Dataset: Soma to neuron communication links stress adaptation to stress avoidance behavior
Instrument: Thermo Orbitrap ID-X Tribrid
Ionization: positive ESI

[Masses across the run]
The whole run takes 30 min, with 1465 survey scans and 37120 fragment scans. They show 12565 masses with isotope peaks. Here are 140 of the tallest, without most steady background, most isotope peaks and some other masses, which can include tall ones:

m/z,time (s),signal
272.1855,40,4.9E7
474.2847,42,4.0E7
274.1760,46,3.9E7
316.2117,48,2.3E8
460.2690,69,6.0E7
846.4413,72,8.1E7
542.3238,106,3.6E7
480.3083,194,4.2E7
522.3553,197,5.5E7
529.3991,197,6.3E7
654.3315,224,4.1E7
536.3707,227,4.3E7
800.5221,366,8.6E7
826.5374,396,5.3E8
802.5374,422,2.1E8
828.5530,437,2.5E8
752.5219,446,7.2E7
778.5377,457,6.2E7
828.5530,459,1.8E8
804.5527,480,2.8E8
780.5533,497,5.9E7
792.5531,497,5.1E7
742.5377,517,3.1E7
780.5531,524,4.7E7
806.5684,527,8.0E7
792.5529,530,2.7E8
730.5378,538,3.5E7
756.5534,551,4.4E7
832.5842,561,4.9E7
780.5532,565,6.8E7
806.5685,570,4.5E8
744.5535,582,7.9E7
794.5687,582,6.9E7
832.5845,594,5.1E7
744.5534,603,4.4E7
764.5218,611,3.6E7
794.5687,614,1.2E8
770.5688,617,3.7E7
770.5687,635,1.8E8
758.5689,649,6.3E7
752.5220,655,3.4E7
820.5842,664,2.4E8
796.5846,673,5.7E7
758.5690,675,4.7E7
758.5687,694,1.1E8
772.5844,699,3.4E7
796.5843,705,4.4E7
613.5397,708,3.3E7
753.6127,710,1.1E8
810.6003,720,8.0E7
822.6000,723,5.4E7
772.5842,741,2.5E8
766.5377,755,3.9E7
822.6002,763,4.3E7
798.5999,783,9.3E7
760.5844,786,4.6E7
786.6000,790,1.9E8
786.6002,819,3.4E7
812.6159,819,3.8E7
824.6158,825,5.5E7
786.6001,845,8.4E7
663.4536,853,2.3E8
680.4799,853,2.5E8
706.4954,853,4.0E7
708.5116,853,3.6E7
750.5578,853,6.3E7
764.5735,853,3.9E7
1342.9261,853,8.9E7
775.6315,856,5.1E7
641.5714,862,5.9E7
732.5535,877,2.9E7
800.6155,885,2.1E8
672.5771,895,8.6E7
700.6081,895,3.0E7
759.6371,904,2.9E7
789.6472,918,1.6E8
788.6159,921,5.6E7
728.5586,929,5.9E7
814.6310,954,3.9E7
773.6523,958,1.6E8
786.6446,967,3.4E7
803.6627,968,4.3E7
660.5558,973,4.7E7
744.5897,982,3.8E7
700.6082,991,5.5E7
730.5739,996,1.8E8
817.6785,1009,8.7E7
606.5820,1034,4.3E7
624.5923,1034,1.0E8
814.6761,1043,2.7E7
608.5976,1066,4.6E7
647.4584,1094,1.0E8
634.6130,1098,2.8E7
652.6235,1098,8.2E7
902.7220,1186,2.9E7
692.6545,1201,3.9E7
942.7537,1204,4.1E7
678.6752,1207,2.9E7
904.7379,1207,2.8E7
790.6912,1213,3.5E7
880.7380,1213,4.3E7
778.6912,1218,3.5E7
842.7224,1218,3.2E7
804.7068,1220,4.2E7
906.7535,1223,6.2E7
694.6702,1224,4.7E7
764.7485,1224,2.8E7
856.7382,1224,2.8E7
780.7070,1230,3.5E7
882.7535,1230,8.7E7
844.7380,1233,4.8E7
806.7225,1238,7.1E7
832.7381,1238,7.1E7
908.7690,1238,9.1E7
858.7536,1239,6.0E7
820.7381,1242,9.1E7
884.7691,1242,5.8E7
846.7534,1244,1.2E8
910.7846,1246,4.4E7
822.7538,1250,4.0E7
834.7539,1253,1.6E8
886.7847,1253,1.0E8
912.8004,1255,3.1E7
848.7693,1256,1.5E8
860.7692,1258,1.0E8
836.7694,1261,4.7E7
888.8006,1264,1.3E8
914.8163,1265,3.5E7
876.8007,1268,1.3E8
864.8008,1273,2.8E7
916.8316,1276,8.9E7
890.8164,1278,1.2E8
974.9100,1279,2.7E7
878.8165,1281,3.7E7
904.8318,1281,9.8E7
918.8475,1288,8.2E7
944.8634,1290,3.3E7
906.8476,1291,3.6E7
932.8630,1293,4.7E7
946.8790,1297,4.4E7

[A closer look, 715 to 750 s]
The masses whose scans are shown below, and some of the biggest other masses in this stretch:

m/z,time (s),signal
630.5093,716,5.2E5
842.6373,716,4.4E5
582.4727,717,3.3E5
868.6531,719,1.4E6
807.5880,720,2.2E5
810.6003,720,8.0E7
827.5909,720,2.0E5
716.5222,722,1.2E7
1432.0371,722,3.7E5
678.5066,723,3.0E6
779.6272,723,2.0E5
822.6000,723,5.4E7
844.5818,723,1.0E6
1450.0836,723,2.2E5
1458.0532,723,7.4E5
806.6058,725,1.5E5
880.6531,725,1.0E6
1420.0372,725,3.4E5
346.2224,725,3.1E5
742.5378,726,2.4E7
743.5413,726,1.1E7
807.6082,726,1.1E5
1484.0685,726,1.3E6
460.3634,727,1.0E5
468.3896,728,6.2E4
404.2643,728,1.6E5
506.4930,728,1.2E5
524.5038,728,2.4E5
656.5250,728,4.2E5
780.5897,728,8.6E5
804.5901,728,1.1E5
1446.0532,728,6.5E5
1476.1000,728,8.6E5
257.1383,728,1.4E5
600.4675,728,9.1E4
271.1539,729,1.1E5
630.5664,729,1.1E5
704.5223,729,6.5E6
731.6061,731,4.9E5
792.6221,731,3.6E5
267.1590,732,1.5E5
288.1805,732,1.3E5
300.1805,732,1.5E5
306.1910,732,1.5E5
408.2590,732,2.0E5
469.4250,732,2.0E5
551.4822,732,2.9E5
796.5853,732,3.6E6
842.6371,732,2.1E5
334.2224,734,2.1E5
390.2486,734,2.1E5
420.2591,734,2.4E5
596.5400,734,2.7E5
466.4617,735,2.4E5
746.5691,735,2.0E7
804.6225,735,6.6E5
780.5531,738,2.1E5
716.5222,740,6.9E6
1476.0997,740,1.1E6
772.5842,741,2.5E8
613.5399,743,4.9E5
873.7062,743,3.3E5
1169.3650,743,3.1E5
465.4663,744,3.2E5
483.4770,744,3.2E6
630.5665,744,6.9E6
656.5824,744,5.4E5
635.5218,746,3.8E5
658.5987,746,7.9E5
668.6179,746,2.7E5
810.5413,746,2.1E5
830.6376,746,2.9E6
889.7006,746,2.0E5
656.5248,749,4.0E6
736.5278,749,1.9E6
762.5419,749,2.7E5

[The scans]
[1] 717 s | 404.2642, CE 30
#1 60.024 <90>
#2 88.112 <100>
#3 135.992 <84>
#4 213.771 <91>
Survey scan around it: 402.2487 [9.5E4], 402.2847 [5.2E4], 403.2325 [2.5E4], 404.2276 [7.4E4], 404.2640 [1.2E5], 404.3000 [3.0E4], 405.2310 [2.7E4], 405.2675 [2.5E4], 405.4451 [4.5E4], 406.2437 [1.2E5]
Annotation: Ion formula probably C20H38NO7+. This ion alone may not settle the call. Much of the strong signal is not assigned to this ion.

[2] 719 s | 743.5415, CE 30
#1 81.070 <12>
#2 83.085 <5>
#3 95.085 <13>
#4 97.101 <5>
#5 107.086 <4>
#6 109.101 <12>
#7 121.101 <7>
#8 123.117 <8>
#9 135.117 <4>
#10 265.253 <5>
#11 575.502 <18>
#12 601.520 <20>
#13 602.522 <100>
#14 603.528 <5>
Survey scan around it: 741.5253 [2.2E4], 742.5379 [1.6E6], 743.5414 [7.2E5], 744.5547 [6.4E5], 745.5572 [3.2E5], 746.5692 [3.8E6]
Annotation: Ion formula C41H77NO8P+; adduct and structure open. What was isolated is the M+1 isotope of that ion.

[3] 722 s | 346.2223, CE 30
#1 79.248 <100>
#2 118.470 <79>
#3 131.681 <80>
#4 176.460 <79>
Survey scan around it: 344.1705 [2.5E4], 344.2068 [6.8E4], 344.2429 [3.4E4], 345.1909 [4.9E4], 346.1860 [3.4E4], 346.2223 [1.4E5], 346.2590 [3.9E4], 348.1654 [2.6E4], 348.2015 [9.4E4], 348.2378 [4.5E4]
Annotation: Ion formula probably C17H32NO6+. A better scan would help confirm this. Much of the strong signal is not assigned to this ion.

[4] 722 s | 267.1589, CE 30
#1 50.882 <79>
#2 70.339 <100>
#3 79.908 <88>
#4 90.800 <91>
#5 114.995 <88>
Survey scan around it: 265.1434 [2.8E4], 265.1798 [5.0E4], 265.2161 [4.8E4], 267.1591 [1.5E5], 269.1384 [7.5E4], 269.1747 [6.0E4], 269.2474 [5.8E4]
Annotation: Ion formula C15H23O4+; adduct and structure open. A better scan would help confirm this. Much of the strong signal is not assigned to this ion.

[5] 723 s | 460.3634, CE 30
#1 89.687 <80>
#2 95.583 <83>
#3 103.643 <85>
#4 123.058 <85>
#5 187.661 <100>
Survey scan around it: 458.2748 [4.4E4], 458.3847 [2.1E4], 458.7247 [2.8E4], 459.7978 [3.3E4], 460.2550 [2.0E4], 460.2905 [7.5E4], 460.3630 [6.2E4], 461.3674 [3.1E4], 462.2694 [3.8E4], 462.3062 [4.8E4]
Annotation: Ion formula probably C25H50NO6+. A better scan would help confirm this. Much of the strong signal is not assigned to this ion. The spectrum may be mixed.

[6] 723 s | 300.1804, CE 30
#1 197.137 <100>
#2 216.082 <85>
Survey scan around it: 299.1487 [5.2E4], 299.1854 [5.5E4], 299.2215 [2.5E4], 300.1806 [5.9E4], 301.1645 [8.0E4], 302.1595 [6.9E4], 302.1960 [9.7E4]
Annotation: Ion formula probably C15H26NO5+. This ion alone may not settle the call.

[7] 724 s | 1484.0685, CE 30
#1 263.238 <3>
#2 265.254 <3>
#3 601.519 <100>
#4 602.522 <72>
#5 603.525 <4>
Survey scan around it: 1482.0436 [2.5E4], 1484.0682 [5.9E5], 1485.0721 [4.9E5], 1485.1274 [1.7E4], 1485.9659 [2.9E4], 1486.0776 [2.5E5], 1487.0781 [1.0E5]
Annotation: Ion formula probably C82H153N2O16P2+. This ion alone may not settle the call. Much of the strong signal is not assigned to this ion.

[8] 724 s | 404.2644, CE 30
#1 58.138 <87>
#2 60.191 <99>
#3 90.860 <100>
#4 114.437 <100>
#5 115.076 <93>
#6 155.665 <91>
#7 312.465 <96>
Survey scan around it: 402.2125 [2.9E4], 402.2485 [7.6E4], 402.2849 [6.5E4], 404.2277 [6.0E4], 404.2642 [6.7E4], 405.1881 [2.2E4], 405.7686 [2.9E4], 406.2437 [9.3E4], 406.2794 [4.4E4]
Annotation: Ion formula probably C20H38NO7+. This ion alone may not settle the call. Much of the strong signal is not assigned to this ion.

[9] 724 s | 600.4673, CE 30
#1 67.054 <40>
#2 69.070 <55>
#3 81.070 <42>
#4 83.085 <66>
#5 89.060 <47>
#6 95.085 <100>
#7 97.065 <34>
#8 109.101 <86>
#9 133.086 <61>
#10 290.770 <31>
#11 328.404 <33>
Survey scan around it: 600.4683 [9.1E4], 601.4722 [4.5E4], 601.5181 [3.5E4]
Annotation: [M+NH4]+ of C30H62O10; a weak lead is Polidocanol, CCCCCCCCCCCCOCCOCCOCCOCCOCCOCCOCCOCCOCCO or something close to it.
Peak assignments: 67.054 C5H7+ | 69.070 C5H9+ | 81.070 C6H9+ | 83.085 C6H11+ | 89.060 C4H9O2+ | 95.085 C7H11+ | 97.065 C6H9O+ | 109.101 C8H13+ | 133.086 C6H13O3+

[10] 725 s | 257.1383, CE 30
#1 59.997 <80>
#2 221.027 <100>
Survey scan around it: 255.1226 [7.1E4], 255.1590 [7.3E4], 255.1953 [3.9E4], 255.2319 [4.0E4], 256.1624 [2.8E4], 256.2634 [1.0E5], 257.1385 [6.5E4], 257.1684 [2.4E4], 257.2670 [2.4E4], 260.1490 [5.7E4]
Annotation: Ion formula probably C13H21O5+. This ion alone may not settle the call.

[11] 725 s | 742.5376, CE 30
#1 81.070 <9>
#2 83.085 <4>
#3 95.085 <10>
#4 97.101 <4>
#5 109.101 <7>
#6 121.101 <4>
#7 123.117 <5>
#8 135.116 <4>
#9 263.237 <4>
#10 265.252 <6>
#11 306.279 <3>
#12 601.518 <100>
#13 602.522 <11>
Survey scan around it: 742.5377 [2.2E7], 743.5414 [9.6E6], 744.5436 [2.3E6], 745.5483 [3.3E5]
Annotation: PE 36:3, C41H76NO8P, [M+H]+; phosphatidylethanolamine by its class-specific fragments.
Peak assignments: 81.070 C6H9+ | 83.085 C6H11+ | 95.085 C7H11+ | 109.101 C8H13+ | 121.101 C9H13+ | 123.117 C9H15+ | 135.116 C10H15+ | 263.237 C18H31O+ | 265.252 C18H33O+ | 601.518 C39H69O4+

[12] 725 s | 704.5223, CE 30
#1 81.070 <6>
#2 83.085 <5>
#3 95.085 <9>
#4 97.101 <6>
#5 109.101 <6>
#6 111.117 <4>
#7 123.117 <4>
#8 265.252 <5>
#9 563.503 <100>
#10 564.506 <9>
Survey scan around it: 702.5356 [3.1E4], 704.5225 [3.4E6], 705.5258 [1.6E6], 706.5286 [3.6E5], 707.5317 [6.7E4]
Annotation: Fragments are those of a phosphatidylethanolamine. Mass fits PE 33:1, C38H74NO8P, as [M+H]+.
Peak assignments: 81.070 C6H9+ | 83.085 C6H11+ | 95.085 C7H11+ | 97.101 C7H13+ | 109.101 C8H13+ | 111.117 C8H15+ | 123.117 C9H15+ | 265.252 C18H33O+ | 563.503 C36H67O4+

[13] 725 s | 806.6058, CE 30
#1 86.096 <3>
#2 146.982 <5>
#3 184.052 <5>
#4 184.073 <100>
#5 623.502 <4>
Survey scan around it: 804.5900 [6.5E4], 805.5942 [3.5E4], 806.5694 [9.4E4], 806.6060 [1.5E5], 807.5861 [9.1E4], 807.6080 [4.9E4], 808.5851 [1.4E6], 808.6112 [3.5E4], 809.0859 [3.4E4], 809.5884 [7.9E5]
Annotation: Ion formula probably C47H85NO7P+.
Peak assignments: 184.073 C5H15NO4P+

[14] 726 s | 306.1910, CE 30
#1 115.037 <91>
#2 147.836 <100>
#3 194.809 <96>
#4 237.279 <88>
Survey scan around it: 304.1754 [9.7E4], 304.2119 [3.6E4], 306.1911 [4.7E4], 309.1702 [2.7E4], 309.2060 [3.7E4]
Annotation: Ion formula probably C14H28NO6+. This ion alone may not settle the call. Much of the strong signal is not assigned to this ion.

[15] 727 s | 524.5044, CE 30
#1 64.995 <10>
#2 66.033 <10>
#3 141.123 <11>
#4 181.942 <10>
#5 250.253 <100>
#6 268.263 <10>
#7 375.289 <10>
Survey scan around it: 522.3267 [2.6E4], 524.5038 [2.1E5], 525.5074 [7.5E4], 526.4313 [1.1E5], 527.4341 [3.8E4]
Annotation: C33H66NO3+; most likely C33H65NO3 as [M+H]+. No structure assigned. A better scan would help confirm this.
Peak assignments: 66.033 C4H4N+ | 250.253 C17H32N+ | 268.263 C17H34NO+

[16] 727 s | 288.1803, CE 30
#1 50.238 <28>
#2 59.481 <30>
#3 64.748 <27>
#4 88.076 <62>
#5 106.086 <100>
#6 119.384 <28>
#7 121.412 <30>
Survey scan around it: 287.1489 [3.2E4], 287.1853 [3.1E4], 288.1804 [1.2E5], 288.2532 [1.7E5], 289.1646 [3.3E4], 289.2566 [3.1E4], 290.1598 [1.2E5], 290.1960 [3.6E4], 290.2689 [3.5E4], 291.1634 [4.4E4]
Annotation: C14H26NO5+; most likely C14H25NO5 as [M+H]+. No structure assigned. The spectrum may be mixed.
Peak assignments: 88.076 C4H10NO+ | 106.086 C4H12NO2+

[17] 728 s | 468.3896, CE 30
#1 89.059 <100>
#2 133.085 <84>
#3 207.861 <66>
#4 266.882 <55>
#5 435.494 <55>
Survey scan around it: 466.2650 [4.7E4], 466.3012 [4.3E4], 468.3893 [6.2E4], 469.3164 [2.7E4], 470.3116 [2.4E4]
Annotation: Ion formula probably C24H54NO7+. A better scan would help confirm this.
Chance of each structure for C24H50O7 [M+NH4]+: 17% Hexaethylene glycol monododecyl ether, CCCCCCCCCCCCOCCOCCOCCOCCOCCOCCO | 83% something else

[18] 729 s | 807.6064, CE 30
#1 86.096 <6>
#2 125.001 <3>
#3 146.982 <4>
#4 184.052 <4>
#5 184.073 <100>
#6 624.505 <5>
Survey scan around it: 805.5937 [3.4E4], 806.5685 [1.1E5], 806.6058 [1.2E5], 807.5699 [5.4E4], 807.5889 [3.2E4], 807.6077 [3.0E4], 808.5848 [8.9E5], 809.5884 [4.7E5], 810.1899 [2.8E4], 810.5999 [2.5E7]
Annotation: Ion formula probably C47H85NO7P+. The spectrum may be mixed.

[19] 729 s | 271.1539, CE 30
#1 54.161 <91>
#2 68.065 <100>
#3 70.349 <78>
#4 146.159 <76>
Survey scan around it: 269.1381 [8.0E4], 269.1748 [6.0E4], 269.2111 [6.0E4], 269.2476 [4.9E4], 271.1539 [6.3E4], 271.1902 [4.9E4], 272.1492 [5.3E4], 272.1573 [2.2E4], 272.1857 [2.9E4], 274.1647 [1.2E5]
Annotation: Ion formula probably C14H23O5+. This ion alone may not settle the call. Much of the strong signal is not assigned to this ion.

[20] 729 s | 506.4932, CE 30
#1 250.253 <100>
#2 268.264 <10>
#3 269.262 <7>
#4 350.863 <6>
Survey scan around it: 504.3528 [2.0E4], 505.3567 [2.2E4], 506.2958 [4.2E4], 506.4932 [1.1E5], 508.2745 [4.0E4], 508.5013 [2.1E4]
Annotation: Probably Cer 33:1;O2, C33H65NO3, as [M+H-H2O]+.
Peak assignments: 250.253 C17H32N+ | 268.264 C17H34NO+

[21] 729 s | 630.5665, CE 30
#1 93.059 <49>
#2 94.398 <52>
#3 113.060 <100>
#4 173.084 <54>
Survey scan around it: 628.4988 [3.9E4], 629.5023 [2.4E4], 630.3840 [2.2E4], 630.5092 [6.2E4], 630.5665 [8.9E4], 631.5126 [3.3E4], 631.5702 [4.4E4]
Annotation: Ion formula C37H76NO6+; adduct and structure open. A better scan would help confirm this.

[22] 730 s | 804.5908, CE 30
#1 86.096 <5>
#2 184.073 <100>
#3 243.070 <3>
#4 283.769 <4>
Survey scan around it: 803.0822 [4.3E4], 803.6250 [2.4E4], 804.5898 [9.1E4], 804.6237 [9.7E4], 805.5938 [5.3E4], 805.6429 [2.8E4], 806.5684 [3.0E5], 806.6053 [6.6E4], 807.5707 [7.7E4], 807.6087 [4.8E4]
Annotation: Ion formula probably C47H83NO7P+. The spectrum may be mixed.
Peak assignments: 86.096 C5H12N+ | 184.073 C5H15NO4P+

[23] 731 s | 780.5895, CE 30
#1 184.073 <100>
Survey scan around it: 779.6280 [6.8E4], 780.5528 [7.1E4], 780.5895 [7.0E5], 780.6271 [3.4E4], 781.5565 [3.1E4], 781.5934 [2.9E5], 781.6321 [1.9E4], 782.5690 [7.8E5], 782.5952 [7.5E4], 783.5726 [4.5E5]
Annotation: Ion formula C45H83NO7P+; adduct and structure open. Likely class: Glycerophospholipids.
Peak assignments: 184.073 C5H15NO4P+

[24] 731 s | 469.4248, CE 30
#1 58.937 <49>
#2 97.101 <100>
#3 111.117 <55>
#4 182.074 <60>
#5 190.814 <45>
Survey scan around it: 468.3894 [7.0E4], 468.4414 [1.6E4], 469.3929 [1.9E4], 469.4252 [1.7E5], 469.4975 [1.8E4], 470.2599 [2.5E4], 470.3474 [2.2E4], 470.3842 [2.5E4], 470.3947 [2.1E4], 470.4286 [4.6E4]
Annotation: Ion formula C29H57O4+; adduct and structure open.
Peak assignments: 97.101 C7H13+ | 111.117 C8H15+

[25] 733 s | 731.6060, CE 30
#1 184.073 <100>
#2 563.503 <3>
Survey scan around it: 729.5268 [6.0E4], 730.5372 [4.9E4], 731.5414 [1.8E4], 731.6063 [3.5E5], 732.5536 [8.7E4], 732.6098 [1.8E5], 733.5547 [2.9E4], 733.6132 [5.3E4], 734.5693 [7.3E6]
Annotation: Level 3: SM 36:1;O2 | C41H83N2O6P | [M+H]+.
Peak assignments: 184.073 C5H15NO4P+

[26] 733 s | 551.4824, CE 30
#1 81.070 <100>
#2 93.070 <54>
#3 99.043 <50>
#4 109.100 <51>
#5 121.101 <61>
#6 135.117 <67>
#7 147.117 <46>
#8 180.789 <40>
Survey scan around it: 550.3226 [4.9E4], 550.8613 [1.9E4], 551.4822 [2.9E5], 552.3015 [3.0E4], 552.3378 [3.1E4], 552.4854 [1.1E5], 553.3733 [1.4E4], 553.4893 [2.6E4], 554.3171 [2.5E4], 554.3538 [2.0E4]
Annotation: Level 4: C38H63O2+.
Peak assignments: 81.070 C6H9+ | 93.070 C7H9+ | 99.043 C5H7O2+ | 109.100 C8H13+ | 121.101 C9H13+ | 135.117 C10H15+ | 147.117 C11H15+

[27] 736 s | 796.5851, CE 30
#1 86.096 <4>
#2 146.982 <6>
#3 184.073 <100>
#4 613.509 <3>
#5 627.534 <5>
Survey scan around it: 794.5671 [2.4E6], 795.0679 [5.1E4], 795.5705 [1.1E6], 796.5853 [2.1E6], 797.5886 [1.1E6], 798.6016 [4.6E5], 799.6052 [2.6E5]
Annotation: C45H83NO8P+; most likely C45H82NO8P as [M+H]+. No structure assigned. Likely class: Glycerophospholipids.
Peak assignments: 86.096 C5H12N+ | 184.073 C5H15NO4P+ | 627.534 C41H71O4+

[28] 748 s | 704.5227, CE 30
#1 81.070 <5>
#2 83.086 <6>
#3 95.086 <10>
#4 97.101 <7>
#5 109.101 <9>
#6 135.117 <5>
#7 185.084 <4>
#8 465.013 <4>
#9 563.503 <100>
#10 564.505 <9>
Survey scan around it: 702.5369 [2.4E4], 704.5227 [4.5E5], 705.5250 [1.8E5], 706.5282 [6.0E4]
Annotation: Level 3: PE 33:1 | C38H74NO8P | [M+H]+.
Peak assignments: 81.070 C6H9+ | 83.086 C6H11+ | 95.086 C7H11+ | 97.101 C7H13+ | 109.101 C8H13+ | 135.117 C10H15+ | 563.503 C36H67O4+

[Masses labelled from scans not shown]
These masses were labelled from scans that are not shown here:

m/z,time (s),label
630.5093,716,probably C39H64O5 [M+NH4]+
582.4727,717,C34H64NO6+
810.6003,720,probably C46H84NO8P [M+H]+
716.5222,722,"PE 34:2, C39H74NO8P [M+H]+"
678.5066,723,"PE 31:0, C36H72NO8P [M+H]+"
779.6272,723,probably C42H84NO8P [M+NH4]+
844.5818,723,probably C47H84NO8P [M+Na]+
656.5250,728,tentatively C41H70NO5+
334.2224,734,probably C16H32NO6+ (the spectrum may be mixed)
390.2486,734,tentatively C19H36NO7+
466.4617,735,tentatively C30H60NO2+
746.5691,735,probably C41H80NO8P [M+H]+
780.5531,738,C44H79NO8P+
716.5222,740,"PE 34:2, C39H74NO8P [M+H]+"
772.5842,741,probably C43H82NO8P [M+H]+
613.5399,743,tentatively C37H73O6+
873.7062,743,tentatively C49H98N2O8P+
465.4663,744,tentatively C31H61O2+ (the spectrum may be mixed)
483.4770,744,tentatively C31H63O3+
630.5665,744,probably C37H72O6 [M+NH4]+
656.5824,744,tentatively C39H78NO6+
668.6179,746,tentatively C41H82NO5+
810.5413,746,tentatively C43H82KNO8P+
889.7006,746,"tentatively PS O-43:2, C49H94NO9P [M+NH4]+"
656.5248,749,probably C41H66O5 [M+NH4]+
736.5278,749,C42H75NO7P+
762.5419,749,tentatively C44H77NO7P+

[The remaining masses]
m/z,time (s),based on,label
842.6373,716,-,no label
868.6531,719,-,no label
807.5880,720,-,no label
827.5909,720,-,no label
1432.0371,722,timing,probably [2M+H]+ of the molecule that gives 716.5222 (PE 34:2)
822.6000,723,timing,probably [M+H]+ of the molecule that gives 844.5818 (C47H84NO8P)
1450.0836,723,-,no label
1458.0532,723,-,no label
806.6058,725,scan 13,tentatively C47H85NO7P+
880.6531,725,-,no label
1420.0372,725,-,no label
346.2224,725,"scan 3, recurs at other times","tentatively C17H32NO6+ (the spectrum may be mixed) (perhaps background, or a peak's tail)"
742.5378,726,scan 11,"PE 36:3, C41H76NO8P [M+H]+"
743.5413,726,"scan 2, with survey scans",probably an isotope peak of 742.5378
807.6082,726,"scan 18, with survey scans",probably an isotope peak of 806.6058
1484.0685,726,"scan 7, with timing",probably [2M+H]+ of the molecule that gives 742.5378 (PE 36:3)
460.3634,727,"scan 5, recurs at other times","tentatively C25H50NO6+ (the spectrum may be mixed) (perhaps background, or a peak's tail)"
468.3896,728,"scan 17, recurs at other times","tentatively C24H54NO7+ (perhaps background, or a peak's tail)"
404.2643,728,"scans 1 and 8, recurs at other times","tentatively C20H38NO7+ (the spectrum may be mixed) (perhaps background, or a peak's tail)"
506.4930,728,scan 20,"likely Cer 33:1;O2, C33H65NO3 [M+H-H2O]+"
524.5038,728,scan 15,probably C33H65NO3 [M+H]+
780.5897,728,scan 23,C45H83NO7P+
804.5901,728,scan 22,tentatively C47H83NO7P+ (the spectrum may be mixed)
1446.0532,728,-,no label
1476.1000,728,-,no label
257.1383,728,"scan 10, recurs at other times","tentatively C13H21O5+ (perhaps background, or a peak's tail)"
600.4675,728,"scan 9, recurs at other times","tentatively Polidocanol or an isomer, C30H62O10 [M+NH4]+, usually a lab contaminant (perhaps background, or a peak's tail)"
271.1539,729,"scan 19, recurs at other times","tentatively C14H23O5+ (the spectrum may be mixed) (perhaps background, or a peak's tail)"
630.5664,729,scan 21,probably C37H76NO6+
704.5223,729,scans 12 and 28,"PE 33:1, C38H74NO8P [M+H]+"
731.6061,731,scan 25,"SM 36:1;O2, C41H83N2O6P [M+H]+"
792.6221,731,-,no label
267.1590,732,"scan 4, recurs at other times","probably C15H23O4+ (the spectrum may be mixed) (perhaps background, or a peak's tail)"
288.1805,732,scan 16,probably C14H25NO5 [M+H]+ (the spectrum may be mixed)
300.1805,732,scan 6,tentatively C15H26NO5+
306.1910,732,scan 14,tentatively C14H28NO6+ (the spectrum may be mixed)
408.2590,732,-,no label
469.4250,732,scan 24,C29H57O4+
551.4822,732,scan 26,C38H63O2+
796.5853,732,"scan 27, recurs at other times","probably C45H82NO8P [M+H]+ (perhaps background, or a peak's tail)"
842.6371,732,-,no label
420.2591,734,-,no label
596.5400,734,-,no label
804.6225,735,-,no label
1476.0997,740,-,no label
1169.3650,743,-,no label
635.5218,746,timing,probably [M+Na]+ of the molecule that gives 630.5665 (C37H72O6)
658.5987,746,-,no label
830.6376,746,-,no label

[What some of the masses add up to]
- At 722 s, 2 masses probably come from one molecule, PE 34:2 (C39H74NO8P): 716.5222 [M+H]+ and 1432.0371 [2M+H]+.
- At 723 s, 2 masses probably come from one molecule, C47H84NO8P: 844.5818 [M+Na]+ and 822.6000 [M+H]+.
- At 726 s, 2 masses probably come from one molecule, PE 36:3 (C41H76NO8P): 742.5378 [M+H]+ and 1484.0685 [2M+H]+.
- At 744 s, 2 masses probably come from one molecule, C37H72O6: 630.5665 [M+NH4]+ and 635.5218 [M+Na]+.